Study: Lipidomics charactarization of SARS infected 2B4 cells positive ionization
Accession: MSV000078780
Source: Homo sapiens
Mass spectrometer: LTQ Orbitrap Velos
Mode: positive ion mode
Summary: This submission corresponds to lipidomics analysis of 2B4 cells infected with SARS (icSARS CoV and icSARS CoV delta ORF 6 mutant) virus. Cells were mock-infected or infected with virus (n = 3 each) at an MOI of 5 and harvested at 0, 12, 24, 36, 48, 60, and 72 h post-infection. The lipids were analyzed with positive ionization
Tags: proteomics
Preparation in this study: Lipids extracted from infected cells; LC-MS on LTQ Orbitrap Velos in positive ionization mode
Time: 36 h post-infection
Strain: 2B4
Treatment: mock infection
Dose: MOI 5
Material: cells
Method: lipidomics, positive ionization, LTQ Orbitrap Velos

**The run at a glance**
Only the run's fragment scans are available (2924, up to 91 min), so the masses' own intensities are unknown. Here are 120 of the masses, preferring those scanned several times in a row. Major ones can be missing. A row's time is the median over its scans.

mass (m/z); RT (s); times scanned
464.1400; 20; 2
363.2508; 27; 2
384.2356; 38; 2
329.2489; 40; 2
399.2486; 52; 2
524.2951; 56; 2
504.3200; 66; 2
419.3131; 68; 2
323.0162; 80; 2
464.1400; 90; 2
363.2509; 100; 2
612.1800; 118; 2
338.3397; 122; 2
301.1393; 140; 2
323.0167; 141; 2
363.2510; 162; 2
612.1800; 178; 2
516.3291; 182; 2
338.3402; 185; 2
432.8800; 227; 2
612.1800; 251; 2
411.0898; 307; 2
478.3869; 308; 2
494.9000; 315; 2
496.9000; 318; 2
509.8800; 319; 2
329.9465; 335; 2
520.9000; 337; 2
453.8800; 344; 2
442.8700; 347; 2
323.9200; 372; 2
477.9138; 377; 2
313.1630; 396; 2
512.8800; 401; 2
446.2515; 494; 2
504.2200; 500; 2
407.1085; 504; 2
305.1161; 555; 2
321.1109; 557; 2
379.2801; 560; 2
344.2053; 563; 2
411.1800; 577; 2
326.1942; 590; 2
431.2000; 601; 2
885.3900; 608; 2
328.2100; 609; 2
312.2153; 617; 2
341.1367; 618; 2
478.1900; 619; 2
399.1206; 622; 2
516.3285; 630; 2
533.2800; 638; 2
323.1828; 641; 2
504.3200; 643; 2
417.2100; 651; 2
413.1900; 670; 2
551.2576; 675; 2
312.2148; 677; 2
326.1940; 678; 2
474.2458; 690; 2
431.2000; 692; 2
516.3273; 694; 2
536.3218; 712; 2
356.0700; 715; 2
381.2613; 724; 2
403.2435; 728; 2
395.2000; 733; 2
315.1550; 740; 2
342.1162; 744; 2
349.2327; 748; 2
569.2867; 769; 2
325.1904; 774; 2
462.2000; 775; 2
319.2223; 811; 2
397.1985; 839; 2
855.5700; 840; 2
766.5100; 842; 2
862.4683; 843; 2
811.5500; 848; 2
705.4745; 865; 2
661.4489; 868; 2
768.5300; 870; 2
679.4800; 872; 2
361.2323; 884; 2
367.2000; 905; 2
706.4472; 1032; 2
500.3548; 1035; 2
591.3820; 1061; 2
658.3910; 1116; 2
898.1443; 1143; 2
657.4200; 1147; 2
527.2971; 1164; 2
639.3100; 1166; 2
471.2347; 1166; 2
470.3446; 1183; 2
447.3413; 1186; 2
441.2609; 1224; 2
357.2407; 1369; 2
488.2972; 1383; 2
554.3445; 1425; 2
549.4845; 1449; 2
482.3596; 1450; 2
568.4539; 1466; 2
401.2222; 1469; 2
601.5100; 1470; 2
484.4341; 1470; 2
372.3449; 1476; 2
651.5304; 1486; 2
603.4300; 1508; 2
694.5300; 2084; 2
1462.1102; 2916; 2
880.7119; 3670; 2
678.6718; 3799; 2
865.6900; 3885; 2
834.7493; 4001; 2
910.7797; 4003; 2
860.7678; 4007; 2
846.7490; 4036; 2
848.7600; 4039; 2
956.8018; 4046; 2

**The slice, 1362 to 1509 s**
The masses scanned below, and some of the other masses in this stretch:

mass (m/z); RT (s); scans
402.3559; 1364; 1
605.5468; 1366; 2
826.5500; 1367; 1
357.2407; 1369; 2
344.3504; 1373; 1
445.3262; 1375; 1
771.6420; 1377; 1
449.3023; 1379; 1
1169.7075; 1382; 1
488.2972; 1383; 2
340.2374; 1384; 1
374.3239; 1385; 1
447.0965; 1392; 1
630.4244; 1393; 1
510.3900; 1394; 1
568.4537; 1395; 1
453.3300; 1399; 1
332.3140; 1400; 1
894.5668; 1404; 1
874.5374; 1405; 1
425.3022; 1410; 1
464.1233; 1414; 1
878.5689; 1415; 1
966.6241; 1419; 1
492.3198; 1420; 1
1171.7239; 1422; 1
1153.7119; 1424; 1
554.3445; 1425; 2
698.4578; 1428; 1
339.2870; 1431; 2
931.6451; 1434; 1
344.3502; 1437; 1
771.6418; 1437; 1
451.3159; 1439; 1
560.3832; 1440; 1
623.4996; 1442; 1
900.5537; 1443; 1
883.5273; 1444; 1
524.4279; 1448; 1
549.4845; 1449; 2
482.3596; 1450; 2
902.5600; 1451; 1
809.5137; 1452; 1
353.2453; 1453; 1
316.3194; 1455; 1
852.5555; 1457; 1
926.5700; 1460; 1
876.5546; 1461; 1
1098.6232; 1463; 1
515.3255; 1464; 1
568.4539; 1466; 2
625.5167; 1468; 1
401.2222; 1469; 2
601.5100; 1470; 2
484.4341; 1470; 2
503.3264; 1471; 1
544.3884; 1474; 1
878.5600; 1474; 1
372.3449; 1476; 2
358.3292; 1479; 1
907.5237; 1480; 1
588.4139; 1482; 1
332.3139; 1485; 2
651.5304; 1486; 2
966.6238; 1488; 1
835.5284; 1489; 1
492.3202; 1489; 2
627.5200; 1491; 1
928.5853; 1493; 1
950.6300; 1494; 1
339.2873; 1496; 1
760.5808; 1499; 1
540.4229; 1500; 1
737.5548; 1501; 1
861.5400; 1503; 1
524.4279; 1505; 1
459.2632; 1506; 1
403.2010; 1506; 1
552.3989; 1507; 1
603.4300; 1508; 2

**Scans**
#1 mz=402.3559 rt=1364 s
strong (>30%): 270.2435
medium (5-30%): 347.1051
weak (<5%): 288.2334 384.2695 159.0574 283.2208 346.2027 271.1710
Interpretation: Tentative composition C23H48NO4+. A better scan would help confirm this.

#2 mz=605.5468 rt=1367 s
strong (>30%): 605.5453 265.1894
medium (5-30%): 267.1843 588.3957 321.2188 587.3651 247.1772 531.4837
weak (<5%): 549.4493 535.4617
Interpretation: Ion formula C39H73O4+; adduct and structure open. A better scan would help confirm this.

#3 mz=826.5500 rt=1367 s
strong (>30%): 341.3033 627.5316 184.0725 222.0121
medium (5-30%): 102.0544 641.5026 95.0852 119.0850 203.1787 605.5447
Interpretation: Likely formula C45H80NO10P ([M+H]+, ion C45H81NO10P+). Class: Glycerophospholipids. A better scan would help confirm this.
Peak formulas, by exact mass:
95.0852 = C7H11+
102.0544 = C4H8NO2+
119.0850 = C9H11+
184.0725 = C5H15NO4P+
203.1787 = C15H23+
341.3033 = C21H41O3+
605.5447 = C39H73O4+
627.5316 = C41H71O4+
641.5026 = C41H70O3P+
Possible structures for C45H80NO10P [M+H]+ (probability):
20% CCCCCC=CCC=CCC=CCC=CCCCC(=O)OC(COC(=O)CCCCCCCCCCCCCCCCC)COP(=O)(O)OCCNCC(=O)O
80% not listed

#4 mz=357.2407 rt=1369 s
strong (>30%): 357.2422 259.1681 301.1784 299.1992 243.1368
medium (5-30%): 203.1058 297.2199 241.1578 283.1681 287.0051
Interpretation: Ion formula C23H33O3+; adduct and structure open.
Peak formulas, by exact mass:
203.1058 = C13H15O2+
241.1578 = C17H21O+
243.1368 = C16H19O2+
259.1681 = C17H23O2+ (loss of C6H10O)
283.1681 = C19H23O2+ (loss of C4H10O)
297.2199 = C21H29O+ (loss of C2H4O2)
299.1992 = C20H27O2+ (loss of C3H6O)
301.1784 = C19H25O3+ (loss of C4H8)
357.2422 = C23H33O3+ (precursor)

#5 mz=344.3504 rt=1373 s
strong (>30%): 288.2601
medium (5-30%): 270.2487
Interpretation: Tentative composition C21H46NO2+. Some main peaks are unassigned, so the spectrum may be mixed.

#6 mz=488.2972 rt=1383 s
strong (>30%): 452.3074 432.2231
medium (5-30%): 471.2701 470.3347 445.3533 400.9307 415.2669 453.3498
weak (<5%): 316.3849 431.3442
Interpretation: Tentative composition C28H42NO6+. A better scan would help confirm this. Some main peaks are unassigned, so the spectrum may be mixed.

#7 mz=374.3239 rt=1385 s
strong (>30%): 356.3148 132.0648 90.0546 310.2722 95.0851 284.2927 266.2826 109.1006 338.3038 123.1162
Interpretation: Likely the lipid Cer 21:0;O3 (C21H43NO4, [M+H]+).
Peak formulas, by exact mass:
90.0546 = C3H8NO2+
95.0851 = C7H11+
109.1006 = C8H13+
123.1162 = C9H15+
132.0648 = C5H10NO3+
266.2826 = C18H36N+
284.2927 = C18H38NO+ (loss of C3H6O3)
310.2722 = C19H36NO2+
338.3038 = C21H40NO2+ (loss of 2 H2O)
356.3148 = C21H42NO3+ (loss of H2O)

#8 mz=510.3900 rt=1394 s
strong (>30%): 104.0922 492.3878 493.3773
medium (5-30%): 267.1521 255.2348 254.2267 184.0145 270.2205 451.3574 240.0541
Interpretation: Tentative composition C26H57NO6P+. A better scan would help confirm this.

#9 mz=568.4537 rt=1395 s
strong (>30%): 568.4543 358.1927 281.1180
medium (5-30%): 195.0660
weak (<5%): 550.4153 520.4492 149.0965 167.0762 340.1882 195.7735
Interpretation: Tentative composition C33H62NO6+. A better scan would help confirm this.

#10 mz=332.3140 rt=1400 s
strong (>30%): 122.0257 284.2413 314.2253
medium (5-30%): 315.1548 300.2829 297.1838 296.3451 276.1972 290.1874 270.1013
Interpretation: Tentative composition C19H42NO3+. A better scan would help confirm this.

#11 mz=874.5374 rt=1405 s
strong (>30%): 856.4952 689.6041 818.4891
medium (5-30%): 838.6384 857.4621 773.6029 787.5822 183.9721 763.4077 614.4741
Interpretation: Tentative composition C45H81NO13P+. This ion alone may not settle the call.

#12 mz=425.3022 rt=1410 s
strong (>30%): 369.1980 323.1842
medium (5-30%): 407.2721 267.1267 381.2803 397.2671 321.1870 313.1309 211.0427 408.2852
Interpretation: Tentative composition C28H41O3+. A better scan would help confirm this. Some main peaks are unassigned, so the spectrum may be mixed.

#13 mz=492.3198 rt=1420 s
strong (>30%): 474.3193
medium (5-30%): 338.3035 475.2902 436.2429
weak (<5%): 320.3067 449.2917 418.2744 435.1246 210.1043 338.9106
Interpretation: Tentative composition C28H47NO4P+. This ion alone may not settle the call. Some main peaks are unassigned, so the spectrum may be mixed.

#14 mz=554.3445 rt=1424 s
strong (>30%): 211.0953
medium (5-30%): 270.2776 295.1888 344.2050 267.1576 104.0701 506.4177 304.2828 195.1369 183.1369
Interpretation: Low-mass fragments fit 104.0701 C4H10NO2+. Candidate ion formulas, none certain: C33H48NO6+ 0.29.

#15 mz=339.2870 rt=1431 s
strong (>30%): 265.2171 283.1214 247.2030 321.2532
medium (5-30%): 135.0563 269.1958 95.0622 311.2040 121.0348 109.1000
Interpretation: Tentative composition C21H39O3+. Some main peaks are unassigned, so the spectrum may be mixed.

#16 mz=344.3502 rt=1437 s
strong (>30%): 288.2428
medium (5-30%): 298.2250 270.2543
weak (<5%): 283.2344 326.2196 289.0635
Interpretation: Tentative composition C21H46NO2+. Some main peaks are unassigned, so the spectrum may be mixed.

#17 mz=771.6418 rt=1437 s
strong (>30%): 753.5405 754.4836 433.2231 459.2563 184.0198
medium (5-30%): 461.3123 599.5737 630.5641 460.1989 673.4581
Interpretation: Tentative composition C44H87N2O8+. Some main peaks are unassigned, so the spectrum may be mixed.

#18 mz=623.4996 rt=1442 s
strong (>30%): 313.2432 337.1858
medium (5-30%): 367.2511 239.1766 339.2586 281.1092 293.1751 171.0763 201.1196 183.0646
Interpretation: Ion formula C41H67O4+; adduct and structure open. A better scan would help confirm this. Some main peaks are unassigned, so the spectrum may be mixed.

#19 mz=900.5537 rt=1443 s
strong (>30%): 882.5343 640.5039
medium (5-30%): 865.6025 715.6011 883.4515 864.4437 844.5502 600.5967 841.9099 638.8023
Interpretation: Tentative composition C47H83NO13P+. This ion alone may not settle the call.

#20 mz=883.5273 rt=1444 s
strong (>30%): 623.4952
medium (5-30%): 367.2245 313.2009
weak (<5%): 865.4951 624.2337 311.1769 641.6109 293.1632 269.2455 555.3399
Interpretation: Likely the lipid PI 38:6 (C47H79O13P, [M+H]+). A better scan would help confirm this.
Peak formulas, by exact mass:
313.2009 = C17H29O5+

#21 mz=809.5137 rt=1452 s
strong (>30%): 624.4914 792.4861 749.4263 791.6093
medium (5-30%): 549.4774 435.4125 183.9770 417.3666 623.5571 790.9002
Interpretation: Tentative composition C41H78O13P+. A better scan would help confirm this.

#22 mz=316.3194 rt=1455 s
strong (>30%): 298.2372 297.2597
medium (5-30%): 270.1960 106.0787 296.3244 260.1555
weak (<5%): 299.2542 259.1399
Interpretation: Tentative composition C19H42NO2+. A better scan would help confirm this.

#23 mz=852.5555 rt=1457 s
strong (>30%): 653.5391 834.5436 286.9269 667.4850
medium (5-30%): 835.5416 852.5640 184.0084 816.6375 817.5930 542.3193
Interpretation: Tentative composition C43H83NO13P+. A better scan would help confirm this.

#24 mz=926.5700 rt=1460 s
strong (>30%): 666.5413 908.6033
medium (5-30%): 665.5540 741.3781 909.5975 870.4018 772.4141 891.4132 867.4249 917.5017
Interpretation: Tentative composition C49H85NO13P+. A better scan would help confirm this.
Peak formulas, by exact mass:
665.5540 = C37H77O9+
741.3781 = C37H60NO12P+•

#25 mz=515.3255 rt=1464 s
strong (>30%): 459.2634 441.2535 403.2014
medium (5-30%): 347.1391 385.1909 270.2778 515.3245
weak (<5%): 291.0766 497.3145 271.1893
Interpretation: Tentative composition C31H48O4P+.
Peak formulas, by exact mass:
347.1391 = C19H24O4P+
385.1909 = C23H30O3P+
403.2014 = C23H32O4P+
441.2535 = C27H38O3P+ (loss of C4H10O)
459.2634 = C27H40O4P+ (loss of C4H8)
515.3245 = C31H48O4P+ (precursor)

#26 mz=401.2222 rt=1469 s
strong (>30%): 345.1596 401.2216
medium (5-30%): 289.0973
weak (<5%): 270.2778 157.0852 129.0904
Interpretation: Neutral losses: C4H8 to 345.1596. Candidate ion formulas, none certain: C24H34O3P+ 0.17; C14H33N4O9+ 0.10.

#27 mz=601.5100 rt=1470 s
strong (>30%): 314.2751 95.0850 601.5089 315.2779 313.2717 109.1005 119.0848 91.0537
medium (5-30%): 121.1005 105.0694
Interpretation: Low-mass fragments fit 121.1005 C9H13+, 119.0848 C9H11+, 109.1005 C8H13+, 105.0694 C8H9+, 95.0850 C7H11+, 91.0537 C7H7+.

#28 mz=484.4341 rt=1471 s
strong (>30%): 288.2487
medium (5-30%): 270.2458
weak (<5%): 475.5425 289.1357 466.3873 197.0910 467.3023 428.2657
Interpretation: Tentative composition C29H58NO4+. A better scan would help confirm this. Some main peaks are unassigned, so the spectrum may be mixed.

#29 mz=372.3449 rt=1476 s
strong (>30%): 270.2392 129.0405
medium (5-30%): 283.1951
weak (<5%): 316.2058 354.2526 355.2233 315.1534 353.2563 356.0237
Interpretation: Tentative composition C22H46NO3+. Some main peaks are unassigned, so the spectrum may be mixed.

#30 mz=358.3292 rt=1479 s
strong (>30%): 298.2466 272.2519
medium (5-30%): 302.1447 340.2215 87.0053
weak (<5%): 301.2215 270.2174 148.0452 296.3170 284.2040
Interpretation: Tentative composition C21H44NO3+. A better scan would help confirm this.

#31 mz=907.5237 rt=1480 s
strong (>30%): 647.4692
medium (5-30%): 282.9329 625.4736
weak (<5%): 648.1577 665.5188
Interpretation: Likely formula C47H81O13P ([M+Na]+, ion C47H81NaO13P+). A better scan would help confirm this.

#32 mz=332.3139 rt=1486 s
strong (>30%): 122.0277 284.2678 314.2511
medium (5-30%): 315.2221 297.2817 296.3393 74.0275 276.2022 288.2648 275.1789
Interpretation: Tentative composition C19H42NO3+.

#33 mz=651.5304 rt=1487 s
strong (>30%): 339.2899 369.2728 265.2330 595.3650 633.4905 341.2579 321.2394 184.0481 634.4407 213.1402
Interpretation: Ion formula C43H71O4+; adduct and structure open. A better scan would help confirm this. Some main peaks are unassigned, so the spectrum may be mixed.

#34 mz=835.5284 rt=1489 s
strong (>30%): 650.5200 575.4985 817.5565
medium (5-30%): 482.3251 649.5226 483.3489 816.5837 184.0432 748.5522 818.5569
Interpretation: Tentative composition C43H80O13P+.
Peak formulas, by exact mass:
483.3489 = C24H51O9+
575.4985 = C37H67O4+
649.5226 = C36H73O9+

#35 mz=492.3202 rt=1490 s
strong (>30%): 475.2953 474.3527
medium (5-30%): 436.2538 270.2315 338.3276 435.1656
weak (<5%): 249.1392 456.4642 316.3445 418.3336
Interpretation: Tentative composition C28H47NO4P+. This ion alone may not settle the call.
Peak formulas, by exact mass:
475.2953 = C28H44O4P+ (loss of NH3)

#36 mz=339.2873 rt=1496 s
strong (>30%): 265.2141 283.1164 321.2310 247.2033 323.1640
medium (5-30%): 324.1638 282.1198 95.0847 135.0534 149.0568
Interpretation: Tentative composition C21H39O3+. Some main peaks are unassigned, so the spectrum may be mixed.

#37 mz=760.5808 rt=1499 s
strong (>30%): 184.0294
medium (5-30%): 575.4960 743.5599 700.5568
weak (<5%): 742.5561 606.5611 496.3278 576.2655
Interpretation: Tentative composition C42H83NO8P+.
Peak formulas, by exact mass:
700.5568 = C40H79NO6P+ (loss of C2H4O2)
743.5599 = C42H80O8P+ (loss of NH3)

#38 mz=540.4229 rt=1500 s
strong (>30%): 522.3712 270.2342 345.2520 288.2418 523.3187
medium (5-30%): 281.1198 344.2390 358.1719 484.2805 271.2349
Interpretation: Tentative composition C31H58NO6+. A better scan would help confirm this.

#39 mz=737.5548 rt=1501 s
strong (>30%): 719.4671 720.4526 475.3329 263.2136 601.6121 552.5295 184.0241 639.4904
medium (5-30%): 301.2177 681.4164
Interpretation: Unknown.

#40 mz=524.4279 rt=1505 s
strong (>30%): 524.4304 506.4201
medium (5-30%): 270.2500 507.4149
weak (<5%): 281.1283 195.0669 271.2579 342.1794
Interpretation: Tentative composition C31H58NO5+. A better scan would help confirm this.
Peak formulas, by exact mass:
506.4201 = C31H56NO4+ (loss of H2O)
524.4304 = C31H58NO5+ (precursor)

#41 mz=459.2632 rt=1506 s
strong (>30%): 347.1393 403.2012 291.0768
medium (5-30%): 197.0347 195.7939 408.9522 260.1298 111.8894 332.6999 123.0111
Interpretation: Tentative composition C27H40O4P+.
Peak formulas, by exact mass:
197.0347 = C9H10O3P+
291.0768 = C15H16O4P+
347.1393 = C19H24O4P+
403.2012 = C23H32O4P+ (loss of C4H8)

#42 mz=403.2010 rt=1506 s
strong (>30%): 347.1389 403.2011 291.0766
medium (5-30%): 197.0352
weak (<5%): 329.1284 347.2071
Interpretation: Tentative composition C23H32O4P+.
Peak formulas, by exact mass:
197.0352 = C9H10O3P+
291.0766 = C15H16O4P+
347.1389 = C19H24O4P+ (loss of C4H8)
403.2011 = C23H32O4P+ (precursor)
Possible structures for C23H31O4P [M+H]+ (probability):
31% Cc1cc2c(c(C(C)(C)C)c1)OP(=O)(O)Oc1c(cc(C)cc1C(C)(C)C)C2
69% not listed

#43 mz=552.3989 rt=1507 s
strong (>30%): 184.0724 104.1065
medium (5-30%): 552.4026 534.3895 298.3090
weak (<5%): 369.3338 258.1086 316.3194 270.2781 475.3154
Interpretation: Fragments are those of a lysophosphatidylcholine. Mass fits LPC 20:0, C28H58NO7P, as [M+H]+.
Peak formulas, by exact mass:
104.1065 = C5H14NO+
184.0724 = C5H15NO4P+
298.3090 = C19H40NO+
534.3895 = C28H57NO6P+ (loss of H2O)
552.4026 = C28H59NO7P+ (precursor)

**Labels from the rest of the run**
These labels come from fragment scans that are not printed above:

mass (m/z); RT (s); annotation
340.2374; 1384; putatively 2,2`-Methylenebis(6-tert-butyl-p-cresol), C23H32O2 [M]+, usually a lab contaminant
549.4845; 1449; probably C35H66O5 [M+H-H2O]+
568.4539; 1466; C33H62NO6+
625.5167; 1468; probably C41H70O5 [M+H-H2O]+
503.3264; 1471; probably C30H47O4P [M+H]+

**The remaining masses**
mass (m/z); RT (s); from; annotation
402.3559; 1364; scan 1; tentatively C23H48NO4+
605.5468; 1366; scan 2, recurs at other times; probably C39H73O4+ (perhaps background, or a peak's tail)
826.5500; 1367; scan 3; probably C45H80NO10P [M+H]+
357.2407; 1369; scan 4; C23H33O3+
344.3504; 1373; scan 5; tentatively C21H46NO2+ (the spectrum may be mixed)
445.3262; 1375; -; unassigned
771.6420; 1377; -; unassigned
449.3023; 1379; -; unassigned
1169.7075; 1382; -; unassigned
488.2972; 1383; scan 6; tentatively C28H42NO6+ (the spectrum may be mixed)
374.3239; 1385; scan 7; likely Cer 21:0;O3, C21H43NO4 [M+H]+
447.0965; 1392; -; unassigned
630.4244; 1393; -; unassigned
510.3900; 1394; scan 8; tentatively C26H57NO6P+
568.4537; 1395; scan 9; tentatively C33H62NO6+
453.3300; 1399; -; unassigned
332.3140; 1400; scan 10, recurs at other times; tentatively C19H42NO3+ (perhaps background, or a peak's tail)
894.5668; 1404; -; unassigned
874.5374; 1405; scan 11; tentatively C45H81NO13P+
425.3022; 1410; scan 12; tentatively C28H41O3+ (the spectrum may be mixed)
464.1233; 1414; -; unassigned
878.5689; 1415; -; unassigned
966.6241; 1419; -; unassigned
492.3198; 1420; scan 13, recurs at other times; tentatively C28H47NO4P+ (the spectrum may be mixed) (perhaps background, or a peak's tail)
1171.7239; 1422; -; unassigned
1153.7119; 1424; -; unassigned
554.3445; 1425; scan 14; unassigned
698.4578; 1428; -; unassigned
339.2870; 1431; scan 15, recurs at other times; tentatively C21H39O3+ (the spectrum may be mixed) (perhaps background, or a peak's tail)
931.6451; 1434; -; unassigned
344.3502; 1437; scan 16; tentatively C21H46NO2+ (the spectrum may be mixed)
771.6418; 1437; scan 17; tentatively C44H87N2O8+ (the spectrum may be mixed)
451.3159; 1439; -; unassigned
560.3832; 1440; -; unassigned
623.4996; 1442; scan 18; probably C41H67O4+ (the spectrum may be mixed)
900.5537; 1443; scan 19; tentatively C47H83NO13P+
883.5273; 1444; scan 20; likely PI 38:6, C47H79O13P [M+H]+
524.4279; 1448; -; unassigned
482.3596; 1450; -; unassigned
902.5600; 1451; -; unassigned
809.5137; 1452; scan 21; tentatively C41H78O13P+
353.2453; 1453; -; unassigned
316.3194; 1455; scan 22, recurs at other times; tentatively C19H42NO2+ (perhaps background, or a peak's tail)
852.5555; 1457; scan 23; tentatively C43H83NO13P+
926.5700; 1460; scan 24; tentatively C49H85NO13P+
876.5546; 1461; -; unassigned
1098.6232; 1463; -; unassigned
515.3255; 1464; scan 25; tentatively C31H48O4P+
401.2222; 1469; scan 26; unassigned
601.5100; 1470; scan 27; unassigned
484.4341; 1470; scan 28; tentatively C29H58NO4+ (the spectrum may be mixed)
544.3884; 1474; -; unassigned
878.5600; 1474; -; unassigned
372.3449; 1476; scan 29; tentatively C22H46NO3+ (the spectrum may be mixed)
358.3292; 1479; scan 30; tentatively C21H44NO3+
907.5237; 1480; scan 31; probably C47H81O13P [M+Na]+
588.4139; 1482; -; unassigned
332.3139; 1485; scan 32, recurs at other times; tentatively C19H42NO3+ (perhaps background, or a peak's tail)
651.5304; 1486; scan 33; probably C43H71O4+ (the spectrum may be mixed)
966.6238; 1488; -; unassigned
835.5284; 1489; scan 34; tentatively C43H80O13P+
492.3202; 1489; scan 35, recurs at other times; tentatively C28H47NO4P+ (perhaps background, or a peak's tail)
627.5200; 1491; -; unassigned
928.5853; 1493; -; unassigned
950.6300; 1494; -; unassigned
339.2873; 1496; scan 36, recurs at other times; tentatively C21H39O3+ (the spectrum may be mixed) (perhaps background, or a peak's tail)
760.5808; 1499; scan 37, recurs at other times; tentatively C42H83NO8P+ (perhaps background, or a peak's tail)
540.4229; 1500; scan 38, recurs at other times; tentatively C31H58NO6+ (perhaps background, or a peak's tail)
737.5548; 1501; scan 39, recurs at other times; unassigned (perhaps background, or a peak's tail)
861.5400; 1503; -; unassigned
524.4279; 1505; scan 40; tentatively C31H58NO5+
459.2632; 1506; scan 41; tentatively C27H40O4P+
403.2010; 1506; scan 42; tentatively C23H32O4P+
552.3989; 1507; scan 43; LPC 20:0, C28H58NO7P [M+H]+
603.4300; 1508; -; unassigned